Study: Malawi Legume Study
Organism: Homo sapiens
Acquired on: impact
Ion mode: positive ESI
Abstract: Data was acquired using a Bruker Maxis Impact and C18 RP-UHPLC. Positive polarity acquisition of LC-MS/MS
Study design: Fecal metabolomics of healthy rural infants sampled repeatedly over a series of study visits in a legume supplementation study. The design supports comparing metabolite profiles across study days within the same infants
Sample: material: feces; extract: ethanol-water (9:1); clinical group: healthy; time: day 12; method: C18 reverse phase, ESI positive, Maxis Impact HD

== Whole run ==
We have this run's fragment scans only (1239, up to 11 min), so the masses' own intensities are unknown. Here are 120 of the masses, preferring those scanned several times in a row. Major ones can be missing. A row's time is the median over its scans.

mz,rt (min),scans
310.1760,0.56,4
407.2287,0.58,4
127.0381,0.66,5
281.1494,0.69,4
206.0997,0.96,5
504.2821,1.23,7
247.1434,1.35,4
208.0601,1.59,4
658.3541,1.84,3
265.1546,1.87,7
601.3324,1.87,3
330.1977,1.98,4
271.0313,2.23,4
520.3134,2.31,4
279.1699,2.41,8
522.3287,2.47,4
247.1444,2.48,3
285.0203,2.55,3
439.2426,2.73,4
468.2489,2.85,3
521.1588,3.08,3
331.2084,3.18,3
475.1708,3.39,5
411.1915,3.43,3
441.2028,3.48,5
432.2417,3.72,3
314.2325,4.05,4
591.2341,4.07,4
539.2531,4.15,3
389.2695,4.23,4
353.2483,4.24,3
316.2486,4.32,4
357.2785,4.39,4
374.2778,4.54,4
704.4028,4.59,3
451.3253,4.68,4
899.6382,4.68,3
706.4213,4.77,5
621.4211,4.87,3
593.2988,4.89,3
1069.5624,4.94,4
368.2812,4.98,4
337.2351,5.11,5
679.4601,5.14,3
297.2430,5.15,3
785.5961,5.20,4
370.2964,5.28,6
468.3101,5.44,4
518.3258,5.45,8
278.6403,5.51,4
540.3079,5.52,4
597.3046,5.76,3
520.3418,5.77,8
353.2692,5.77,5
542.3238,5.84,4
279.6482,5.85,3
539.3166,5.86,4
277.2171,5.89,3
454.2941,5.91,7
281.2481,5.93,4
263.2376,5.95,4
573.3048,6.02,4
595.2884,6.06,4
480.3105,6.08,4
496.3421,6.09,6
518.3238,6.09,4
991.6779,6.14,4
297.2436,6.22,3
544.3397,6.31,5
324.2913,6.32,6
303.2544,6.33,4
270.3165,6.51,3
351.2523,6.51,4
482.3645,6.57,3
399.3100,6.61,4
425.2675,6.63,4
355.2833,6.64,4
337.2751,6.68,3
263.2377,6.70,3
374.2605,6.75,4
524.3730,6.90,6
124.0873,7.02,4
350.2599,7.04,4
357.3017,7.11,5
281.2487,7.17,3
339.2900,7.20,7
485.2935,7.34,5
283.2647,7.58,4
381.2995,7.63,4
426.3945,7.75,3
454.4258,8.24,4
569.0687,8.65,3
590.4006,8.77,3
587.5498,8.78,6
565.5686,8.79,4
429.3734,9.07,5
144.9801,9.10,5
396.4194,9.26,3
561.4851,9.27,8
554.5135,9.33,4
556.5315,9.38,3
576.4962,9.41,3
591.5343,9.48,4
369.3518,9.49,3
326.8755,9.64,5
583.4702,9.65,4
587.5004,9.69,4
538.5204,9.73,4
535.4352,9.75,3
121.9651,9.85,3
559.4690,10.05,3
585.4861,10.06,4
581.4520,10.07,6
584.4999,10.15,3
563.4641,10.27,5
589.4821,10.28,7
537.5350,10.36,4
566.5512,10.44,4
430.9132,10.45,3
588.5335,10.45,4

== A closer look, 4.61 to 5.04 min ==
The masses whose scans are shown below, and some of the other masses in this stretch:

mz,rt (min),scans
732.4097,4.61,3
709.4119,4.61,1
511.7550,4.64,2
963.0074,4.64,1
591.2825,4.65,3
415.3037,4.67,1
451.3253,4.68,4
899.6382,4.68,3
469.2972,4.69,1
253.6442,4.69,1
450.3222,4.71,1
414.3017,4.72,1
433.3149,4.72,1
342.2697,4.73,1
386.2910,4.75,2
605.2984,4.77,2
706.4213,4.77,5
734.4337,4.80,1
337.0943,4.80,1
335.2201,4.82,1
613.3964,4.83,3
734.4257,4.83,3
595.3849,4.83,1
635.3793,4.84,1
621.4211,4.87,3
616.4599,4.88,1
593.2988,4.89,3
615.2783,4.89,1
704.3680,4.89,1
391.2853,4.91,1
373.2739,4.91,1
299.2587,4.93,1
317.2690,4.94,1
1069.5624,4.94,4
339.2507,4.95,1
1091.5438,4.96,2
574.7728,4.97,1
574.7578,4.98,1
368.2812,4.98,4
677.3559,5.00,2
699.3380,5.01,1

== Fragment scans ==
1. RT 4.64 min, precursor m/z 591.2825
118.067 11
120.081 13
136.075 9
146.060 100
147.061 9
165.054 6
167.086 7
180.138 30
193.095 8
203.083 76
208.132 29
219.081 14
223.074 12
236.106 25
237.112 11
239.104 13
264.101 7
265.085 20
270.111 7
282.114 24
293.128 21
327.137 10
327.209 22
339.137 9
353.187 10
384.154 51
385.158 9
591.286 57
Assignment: Fragments with one fitting formula: 120.081 C8H10N+. No confident formula. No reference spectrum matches.

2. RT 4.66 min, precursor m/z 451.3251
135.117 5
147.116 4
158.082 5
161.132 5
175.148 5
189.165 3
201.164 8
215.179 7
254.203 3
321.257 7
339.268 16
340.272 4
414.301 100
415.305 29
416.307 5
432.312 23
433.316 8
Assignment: [M+H]+ of C26H43NO5; probably Glycoursodeoxycholic acid, CC(CCC(=O)NCC(=O)O)C1CCC2C3C(O)CC4CC(O)CCC4(C)C3CCC12C or a near isomer. Estimated probability 0.89. Likely class: Steroids and steroid derivatives. What was isolated is the M+1 isotope of that ion.

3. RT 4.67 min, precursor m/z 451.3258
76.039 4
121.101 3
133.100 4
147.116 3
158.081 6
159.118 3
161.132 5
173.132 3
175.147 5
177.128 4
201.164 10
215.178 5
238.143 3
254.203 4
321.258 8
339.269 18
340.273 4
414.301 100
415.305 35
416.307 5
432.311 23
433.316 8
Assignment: [M+H]+ of C26H43NO5: Glycoursodeoxycholic acid, CC(CCC(=O)NCC(=O)O)C1CCC2C3C(O)CC4CC(O)CCC4(C)C3CCC12C, or an isomer much like it. Estimated probability 0.92. Likely class: Steroids and steroid derivatives. What was isolated is the M+1 isotope of that ion.

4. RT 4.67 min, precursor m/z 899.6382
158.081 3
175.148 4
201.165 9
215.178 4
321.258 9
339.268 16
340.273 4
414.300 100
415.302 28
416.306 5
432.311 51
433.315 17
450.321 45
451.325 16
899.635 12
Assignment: The ion is C52H87N2O10+. Estimated probability 1.00. Likely class: Steroids and steroid derivatives.
Assigned peaks: 175.148 C13H19+; 321.258 C24H33+; 339.268 C24H35O+; 414.300 C26H40NO3+; 432.311 C26H42NO4+; 450.321 C26H44NO5+; 899.635 C52H87N2O10+ precursor

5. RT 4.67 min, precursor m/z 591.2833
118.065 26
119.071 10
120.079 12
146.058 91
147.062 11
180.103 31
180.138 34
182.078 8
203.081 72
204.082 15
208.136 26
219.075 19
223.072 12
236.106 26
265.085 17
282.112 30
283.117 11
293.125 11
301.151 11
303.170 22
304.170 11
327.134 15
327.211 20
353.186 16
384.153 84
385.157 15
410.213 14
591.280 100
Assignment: Best ion formula, uncertain: C32H39N4O7+. Estimated probability 0.54.
Assigned peaks: 118.065 C8H8N+; 120.079 C8H10N+; 180.138 C11H18NO+; 203.081 C11H11N2O2+; 219.075 C11H11N2O3+; 223.072 C10H11N2O4+; 236.106 C16H14NO+; 265.085 C17H13O3+; 282.112 C17H16NO3+; 303.170 C17H23N2O3+; 304.170 C21H22NO+; 384.153 C20H22N3O5+; 591.280 C32H39N4O7+ precursor

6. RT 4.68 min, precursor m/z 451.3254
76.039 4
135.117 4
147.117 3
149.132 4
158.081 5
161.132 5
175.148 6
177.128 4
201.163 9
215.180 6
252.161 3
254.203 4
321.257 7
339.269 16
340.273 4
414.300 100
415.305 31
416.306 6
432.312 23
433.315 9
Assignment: [M+H]+ of C26H43NO5: Glycoursodeoxycholic acid, CC(CCC(=O)NCC(=O)O)C1CCC2C3C(O)CC4CC(O)CCC4(C)C3CCC12C, or an isomer much like it. Estimated probability 0.93. Likely class: Steroids and steroid derivatives. What was isolated is the M+1 isotope of that ion.

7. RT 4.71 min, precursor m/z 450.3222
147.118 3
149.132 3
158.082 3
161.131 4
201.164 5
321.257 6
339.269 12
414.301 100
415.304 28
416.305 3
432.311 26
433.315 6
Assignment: [M+H]+, C26H43NO5, CC(CCC(=O)NCC(=O)O)C1CCC2C3C(O)CC4CC(O)CCC4(C)C3CCC12C, Glycoursodeoxycholic acid [level 2]. Compound class: Steroids and steroid derivatives.
Assigned peaks: 147.118 C11H15+; 158.082 C7H12NO3+ (piece *C(C)CCC(=O)NCC(=O)O); 161.131 C12H17+; 201.164 C15H21+; 321.257 C24H33+; 339.269 C24H35O+; 414.301 C26H40NO3+ (2 H2O lost); 432.311 C26H42NO4+ (H2O lost)

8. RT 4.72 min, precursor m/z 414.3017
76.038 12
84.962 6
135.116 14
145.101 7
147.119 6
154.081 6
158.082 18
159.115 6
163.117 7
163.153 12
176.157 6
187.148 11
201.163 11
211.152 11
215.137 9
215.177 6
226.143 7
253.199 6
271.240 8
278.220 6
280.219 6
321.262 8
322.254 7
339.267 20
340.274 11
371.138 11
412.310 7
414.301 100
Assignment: Best ion formula, uncertain: C26H40NO3+. May be an in-source fragment.

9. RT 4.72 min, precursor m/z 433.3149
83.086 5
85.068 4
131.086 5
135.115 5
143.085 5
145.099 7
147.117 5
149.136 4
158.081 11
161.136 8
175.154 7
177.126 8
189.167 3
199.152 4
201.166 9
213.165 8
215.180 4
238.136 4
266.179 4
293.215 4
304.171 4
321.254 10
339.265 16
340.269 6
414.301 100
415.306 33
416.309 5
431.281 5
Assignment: Best ion formula, uncertain: C26H42NO4+. What was isolated is the M+1 isotope of that ion. Estimated probability 0.76.

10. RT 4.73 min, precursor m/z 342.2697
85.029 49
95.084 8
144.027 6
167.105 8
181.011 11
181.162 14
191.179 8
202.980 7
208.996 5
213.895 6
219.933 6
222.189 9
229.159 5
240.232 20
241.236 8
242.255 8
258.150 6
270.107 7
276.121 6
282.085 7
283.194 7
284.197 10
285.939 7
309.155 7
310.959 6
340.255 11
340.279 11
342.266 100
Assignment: Mass differences fit C3H9N to 283.194. Fragments with one fitting formula: 85.029 C4H5O2+. No confident formula. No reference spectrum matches.

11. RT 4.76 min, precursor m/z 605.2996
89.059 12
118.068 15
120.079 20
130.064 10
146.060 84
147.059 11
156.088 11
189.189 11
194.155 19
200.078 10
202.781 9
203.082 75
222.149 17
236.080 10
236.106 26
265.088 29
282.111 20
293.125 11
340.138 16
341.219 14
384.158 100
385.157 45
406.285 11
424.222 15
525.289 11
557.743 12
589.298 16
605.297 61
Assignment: Fragments with one fitting formula: 130.064 C9H8N+, 89.059 C4H9O2+. No confident formula. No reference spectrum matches.

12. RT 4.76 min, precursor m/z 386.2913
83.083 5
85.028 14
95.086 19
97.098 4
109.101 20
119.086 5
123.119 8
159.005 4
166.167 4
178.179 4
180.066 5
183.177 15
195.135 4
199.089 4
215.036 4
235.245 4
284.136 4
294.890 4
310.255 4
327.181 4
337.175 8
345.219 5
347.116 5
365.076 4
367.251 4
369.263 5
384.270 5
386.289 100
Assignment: Best ion formula, uncertain: C21H40NO5+.

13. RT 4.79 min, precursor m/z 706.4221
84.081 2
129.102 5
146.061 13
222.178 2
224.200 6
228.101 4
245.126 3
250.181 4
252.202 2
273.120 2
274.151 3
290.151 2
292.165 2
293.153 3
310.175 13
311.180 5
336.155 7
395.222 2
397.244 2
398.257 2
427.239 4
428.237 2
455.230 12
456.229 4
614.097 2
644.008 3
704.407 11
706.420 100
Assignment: Fragments with one fitting formula: 84.081 C5H10N+. No confident formula. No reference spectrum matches.

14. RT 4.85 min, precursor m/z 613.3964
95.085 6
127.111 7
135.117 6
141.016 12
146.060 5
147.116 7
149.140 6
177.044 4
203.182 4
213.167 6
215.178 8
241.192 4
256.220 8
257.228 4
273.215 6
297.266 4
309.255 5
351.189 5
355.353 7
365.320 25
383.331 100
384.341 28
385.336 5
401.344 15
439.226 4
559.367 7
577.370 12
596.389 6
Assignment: The ion is C33H57O10+. A better scan would help confirm this. Estimated probability 0.92.
Assigned peaks: 95.085 C7H11+; 127.111 C8H15O+; 135.117 C10H15+; 141.016 C6H5O4+; 147.116 C11H15+; 215.178 C16H23+; 241.192 C18H25+; 257.228 C19H29+; 309.255 C23H33+; 355.353 C23H47O2+; 383.331 C27H43O+; 577.370 C33H53O8+ (2 H2O lost)
Chance of each structure for C33H56O10 [M+H]+: 17% cholestane-3,7,12,25-tetrol-3-glucuronide, CC(CCCC(C)(C)O)C1CCC2C3C(O)CC4CC(OC5OC(C(=O)O)C(O)C(O)C5O)CCC4(C)C3CC(O)C12C; 83% something else

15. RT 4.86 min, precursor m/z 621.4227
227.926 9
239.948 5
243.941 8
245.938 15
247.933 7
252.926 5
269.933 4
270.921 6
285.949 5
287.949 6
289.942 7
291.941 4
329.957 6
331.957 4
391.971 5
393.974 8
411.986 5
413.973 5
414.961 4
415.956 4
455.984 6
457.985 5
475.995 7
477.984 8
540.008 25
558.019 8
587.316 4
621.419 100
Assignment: Best ion formula, uncertain: C30H62NaO11+. Another ion of the same compound would help confirm this.

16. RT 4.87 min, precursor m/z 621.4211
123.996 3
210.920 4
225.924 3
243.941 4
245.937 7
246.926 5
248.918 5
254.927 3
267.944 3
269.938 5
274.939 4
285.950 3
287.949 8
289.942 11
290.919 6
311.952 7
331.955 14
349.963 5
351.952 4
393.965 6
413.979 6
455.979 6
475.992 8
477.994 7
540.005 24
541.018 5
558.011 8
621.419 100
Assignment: Best ion formula, uncertain: C30H62NaO11+. Another ion of the same compound would help confirm this.

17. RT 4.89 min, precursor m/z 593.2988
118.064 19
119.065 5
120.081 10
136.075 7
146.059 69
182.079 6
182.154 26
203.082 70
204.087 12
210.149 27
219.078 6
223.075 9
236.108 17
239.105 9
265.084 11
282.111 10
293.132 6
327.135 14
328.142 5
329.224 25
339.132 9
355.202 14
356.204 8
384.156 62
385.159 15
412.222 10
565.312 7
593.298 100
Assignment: Best ion formula, uncertain: C32H41N4O7+. Estimated probability 0.87.
Assigned peaks: 118.064 C8H8N+; 120.081 C8H10N+; 136.075 C8H10NO+; 146.059 C9H8NO+; 182.154 C11H20NO+; 203.082 C11H11N2O2+; 210.149 C12H20NO2+; 223.075 C15H11O2+; 236.108 C16H14NO+; 239.105 C16H15O2+; 265.084 C17H13O3+; 282.111 C17H16NO3+; 328.142 C21H18N3O+; 329.224 C25H29+; 339.132 C19H19N2O4+; 356.204 C18H30NO6+; 412.222 C23H30N3O4+ (C9H11NO3 lost); 593.298 C32H41N4O7+ precursor

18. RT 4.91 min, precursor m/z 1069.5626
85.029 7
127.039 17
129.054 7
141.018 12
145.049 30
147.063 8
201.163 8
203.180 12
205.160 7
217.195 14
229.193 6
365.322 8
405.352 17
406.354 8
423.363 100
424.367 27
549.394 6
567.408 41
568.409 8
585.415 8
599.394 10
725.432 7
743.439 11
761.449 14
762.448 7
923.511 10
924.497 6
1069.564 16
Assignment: [M+H]+ of C54H84O21; a weak lead is Soyasaponin bg, CC1=C(O)C(=O)CC(OC2CC(C)(C)CC3C4=CCC5C6(C)CCC(OC7OC(C(=O)O)C(O)C(O)C7OC7OC(CO)C(O)C(O)C7OC7OC(C)C(O)C(O)C7O)C(C)(CO)C6CCC5(C)C4(C)CCC23C)O1 or something close to it. Estimated probability 0.70.
Assigned peaks: 85.029 C4H5O2+; 127.039 C6H7O3+; 129.054 C6H9O3+; 141.018 C6H5O4+; 145.049 C6H9O4+; 201.163 C15H21+; 203.180 C15H23+; 217.195 C16H25+; 229.193 C17H25+; 365.322 C27H41+; 405.352 C30H45+; 423.363 C30H47O+; 725.432 C35H65O15+; 1069.564 C54H85O21+ precursor

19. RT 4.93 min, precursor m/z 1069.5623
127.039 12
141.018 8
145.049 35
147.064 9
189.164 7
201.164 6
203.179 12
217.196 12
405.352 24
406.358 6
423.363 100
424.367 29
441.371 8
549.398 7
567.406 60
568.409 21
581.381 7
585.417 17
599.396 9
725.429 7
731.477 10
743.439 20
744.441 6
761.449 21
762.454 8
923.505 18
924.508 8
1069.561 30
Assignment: [M+H]+ of C54H84O21; a weak lead is Soyasaponin bg, CC1=C(O)C(=O)CC(OC2CC(C)(C)CC3C4=CCC5C6(C)CCC(OC7OC(C(=O)O)C(O)C(O)C7OC7OC(CO)C(O)C(O)C7OC7OC(C)C(O)C(O)C7O)C(C)(CO)C6CCC5(C)C4(C)CCC23C)O1 or something close to it. Estimated probability 0.61.
Assigned peaks: 127.039 C6H7O3+; 141.018 C6H5O4+; 145.049 C6H9O4+; 147.064 C6H11O4+; 189.164 C14H21+; 201.164 C15H21+; 203.179 C15H23+; 217.196 C16H25+; 405.352 C30H45+; 423.363 C30H47O+; 441.371 C30H49O2+; 725.429 C35H65O15+; 731.477 C35H71O15+; 923.505 C52H75O14+; 1069.561 C54H85O21+ precursor

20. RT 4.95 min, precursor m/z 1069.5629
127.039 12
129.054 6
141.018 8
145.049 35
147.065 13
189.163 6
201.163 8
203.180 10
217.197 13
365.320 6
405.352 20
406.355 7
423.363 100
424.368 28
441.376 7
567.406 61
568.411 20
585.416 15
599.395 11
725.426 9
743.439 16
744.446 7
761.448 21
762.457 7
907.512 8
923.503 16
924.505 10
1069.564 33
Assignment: [M+H]+ of C54H84O21; a weak lead is Soyasaponin bg, CC1=C(O)C(=O)CC(OC2CC(C)(C)CC3C4=CCC5C6(C)CCC(OC7OC(C(=O)O)C(O)C(O)C7OC7OC(CO)C(O)C(O)C7OC7OC(C)C(O)C(O)C7O)C(C)(CO)C6CCC5(C)C4(C)CCC23C)O1 or something close to it. Estimated probability 0.69.
Assigned peaks: 127.039 C6H7O3+; 129.054 C6H9O3+; 141.018 C6H5O4+; 145.049 C6H9O4+; 147.065 C6H11O4+; 189.163 C14H21+; 201.163 C15H21+; 203.180 C15H23+; 365.320 C27H41+; 423.363 C30H47O+; 923.503 C48H75O17+ (C6H10O4 lost); 1069.564 C54H85O21+ precursor

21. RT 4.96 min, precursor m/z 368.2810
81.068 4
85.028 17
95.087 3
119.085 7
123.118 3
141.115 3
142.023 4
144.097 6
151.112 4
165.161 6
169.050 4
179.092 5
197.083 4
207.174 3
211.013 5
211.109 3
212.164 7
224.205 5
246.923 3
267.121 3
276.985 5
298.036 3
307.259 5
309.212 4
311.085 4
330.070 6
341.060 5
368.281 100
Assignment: Best ion formula, uncertain: C21H38NO4+.

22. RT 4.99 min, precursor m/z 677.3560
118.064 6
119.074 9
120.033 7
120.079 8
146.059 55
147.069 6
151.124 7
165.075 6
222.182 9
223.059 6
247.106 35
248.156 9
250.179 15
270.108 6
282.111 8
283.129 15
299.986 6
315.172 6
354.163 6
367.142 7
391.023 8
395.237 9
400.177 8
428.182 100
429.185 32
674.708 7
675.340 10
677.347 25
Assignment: Fragments with one fitting formula: 151.124 C9H15N2+, 118.064 C8H8N+. No confident formula. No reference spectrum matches.

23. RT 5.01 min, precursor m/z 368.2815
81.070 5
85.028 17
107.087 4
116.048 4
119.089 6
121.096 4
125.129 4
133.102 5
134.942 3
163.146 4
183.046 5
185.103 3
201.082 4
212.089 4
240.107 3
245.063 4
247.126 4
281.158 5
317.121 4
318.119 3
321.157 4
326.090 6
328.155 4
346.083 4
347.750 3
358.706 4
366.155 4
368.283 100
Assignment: Fragments with one fitting formula: 133.102 C10H13+, 121.096 C4H13N2O2+, 81.070 C6H9+. No confident formula. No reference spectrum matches.

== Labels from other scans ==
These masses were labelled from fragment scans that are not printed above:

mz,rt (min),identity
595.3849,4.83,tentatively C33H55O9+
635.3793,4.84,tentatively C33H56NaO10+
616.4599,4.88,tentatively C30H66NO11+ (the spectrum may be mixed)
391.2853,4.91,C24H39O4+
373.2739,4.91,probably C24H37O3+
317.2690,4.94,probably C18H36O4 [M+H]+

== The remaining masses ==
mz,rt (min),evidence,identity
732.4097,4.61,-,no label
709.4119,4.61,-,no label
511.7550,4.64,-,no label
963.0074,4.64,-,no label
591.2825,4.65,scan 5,tentatively C32H39N4O7+
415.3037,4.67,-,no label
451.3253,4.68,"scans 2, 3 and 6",perhaps an isotope peak of C26H44NO5+
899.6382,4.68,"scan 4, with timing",probably [2M+H]+ of the molecule that gives 450.3222 (putatively Glycoursodeoxycholic acid)
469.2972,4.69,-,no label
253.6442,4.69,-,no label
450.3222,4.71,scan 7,"putatively Glycoursodeoxycholic acid, C26H43NO5 [M+H]+"
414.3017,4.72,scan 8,tentatively C26H40NO3+
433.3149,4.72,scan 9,perhaps an isotope peak of C26H42NO4+
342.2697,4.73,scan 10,no label
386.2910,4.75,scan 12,tentatively C21H40NO5+
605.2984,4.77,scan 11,no label
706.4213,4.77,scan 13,no label
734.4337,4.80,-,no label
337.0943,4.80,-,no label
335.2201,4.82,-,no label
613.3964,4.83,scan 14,probably C33H57O10+
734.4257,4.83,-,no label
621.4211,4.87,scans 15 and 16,tentatively C30H62NaO11+
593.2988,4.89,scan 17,tentatively C32H41N4O7+
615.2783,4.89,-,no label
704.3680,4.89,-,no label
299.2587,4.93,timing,probably [M+H-H2O]+ of the molecule that gives 317.2690 (C18H36O4)
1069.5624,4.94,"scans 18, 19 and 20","tentatively Soyasaponin bg or an isomer, C54H84O21 [M+H]+"
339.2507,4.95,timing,probably [M+Na]+ of the molecule that gives 317.2690 (C18H36O4)
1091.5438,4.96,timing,probably [M+Na]+ of the molecule that gives 1069.5624 (tentatively Soyasaponin bg or an isomer)
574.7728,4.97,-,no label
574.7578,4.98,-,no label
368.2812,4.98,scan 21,tentatively C21H38NO4+
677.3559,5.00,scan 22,no label
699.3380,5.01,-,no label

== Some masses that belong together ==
- At 4.71 min, 2 masses probably come from one molecule, putatively Glycoursodeoxycholic acid (C26H43NO5): 450.3222 [M+H]+ and 899.6382 [2M+H]+.
- At 4.94 min, 3 masses probably come from one molecule, C18H36O4: 317.2690 [M+H]+, 339.2507 [M+Na]+ and 299.2587 [M+H-H2O]+.
- At 4.94 min, 2 masses probably come from one molecule, tentatively Soyasaponin bg or an isomer (C54H84O21): 1069.5624 [M+H]+ and 1091.5438 [M+Na]+.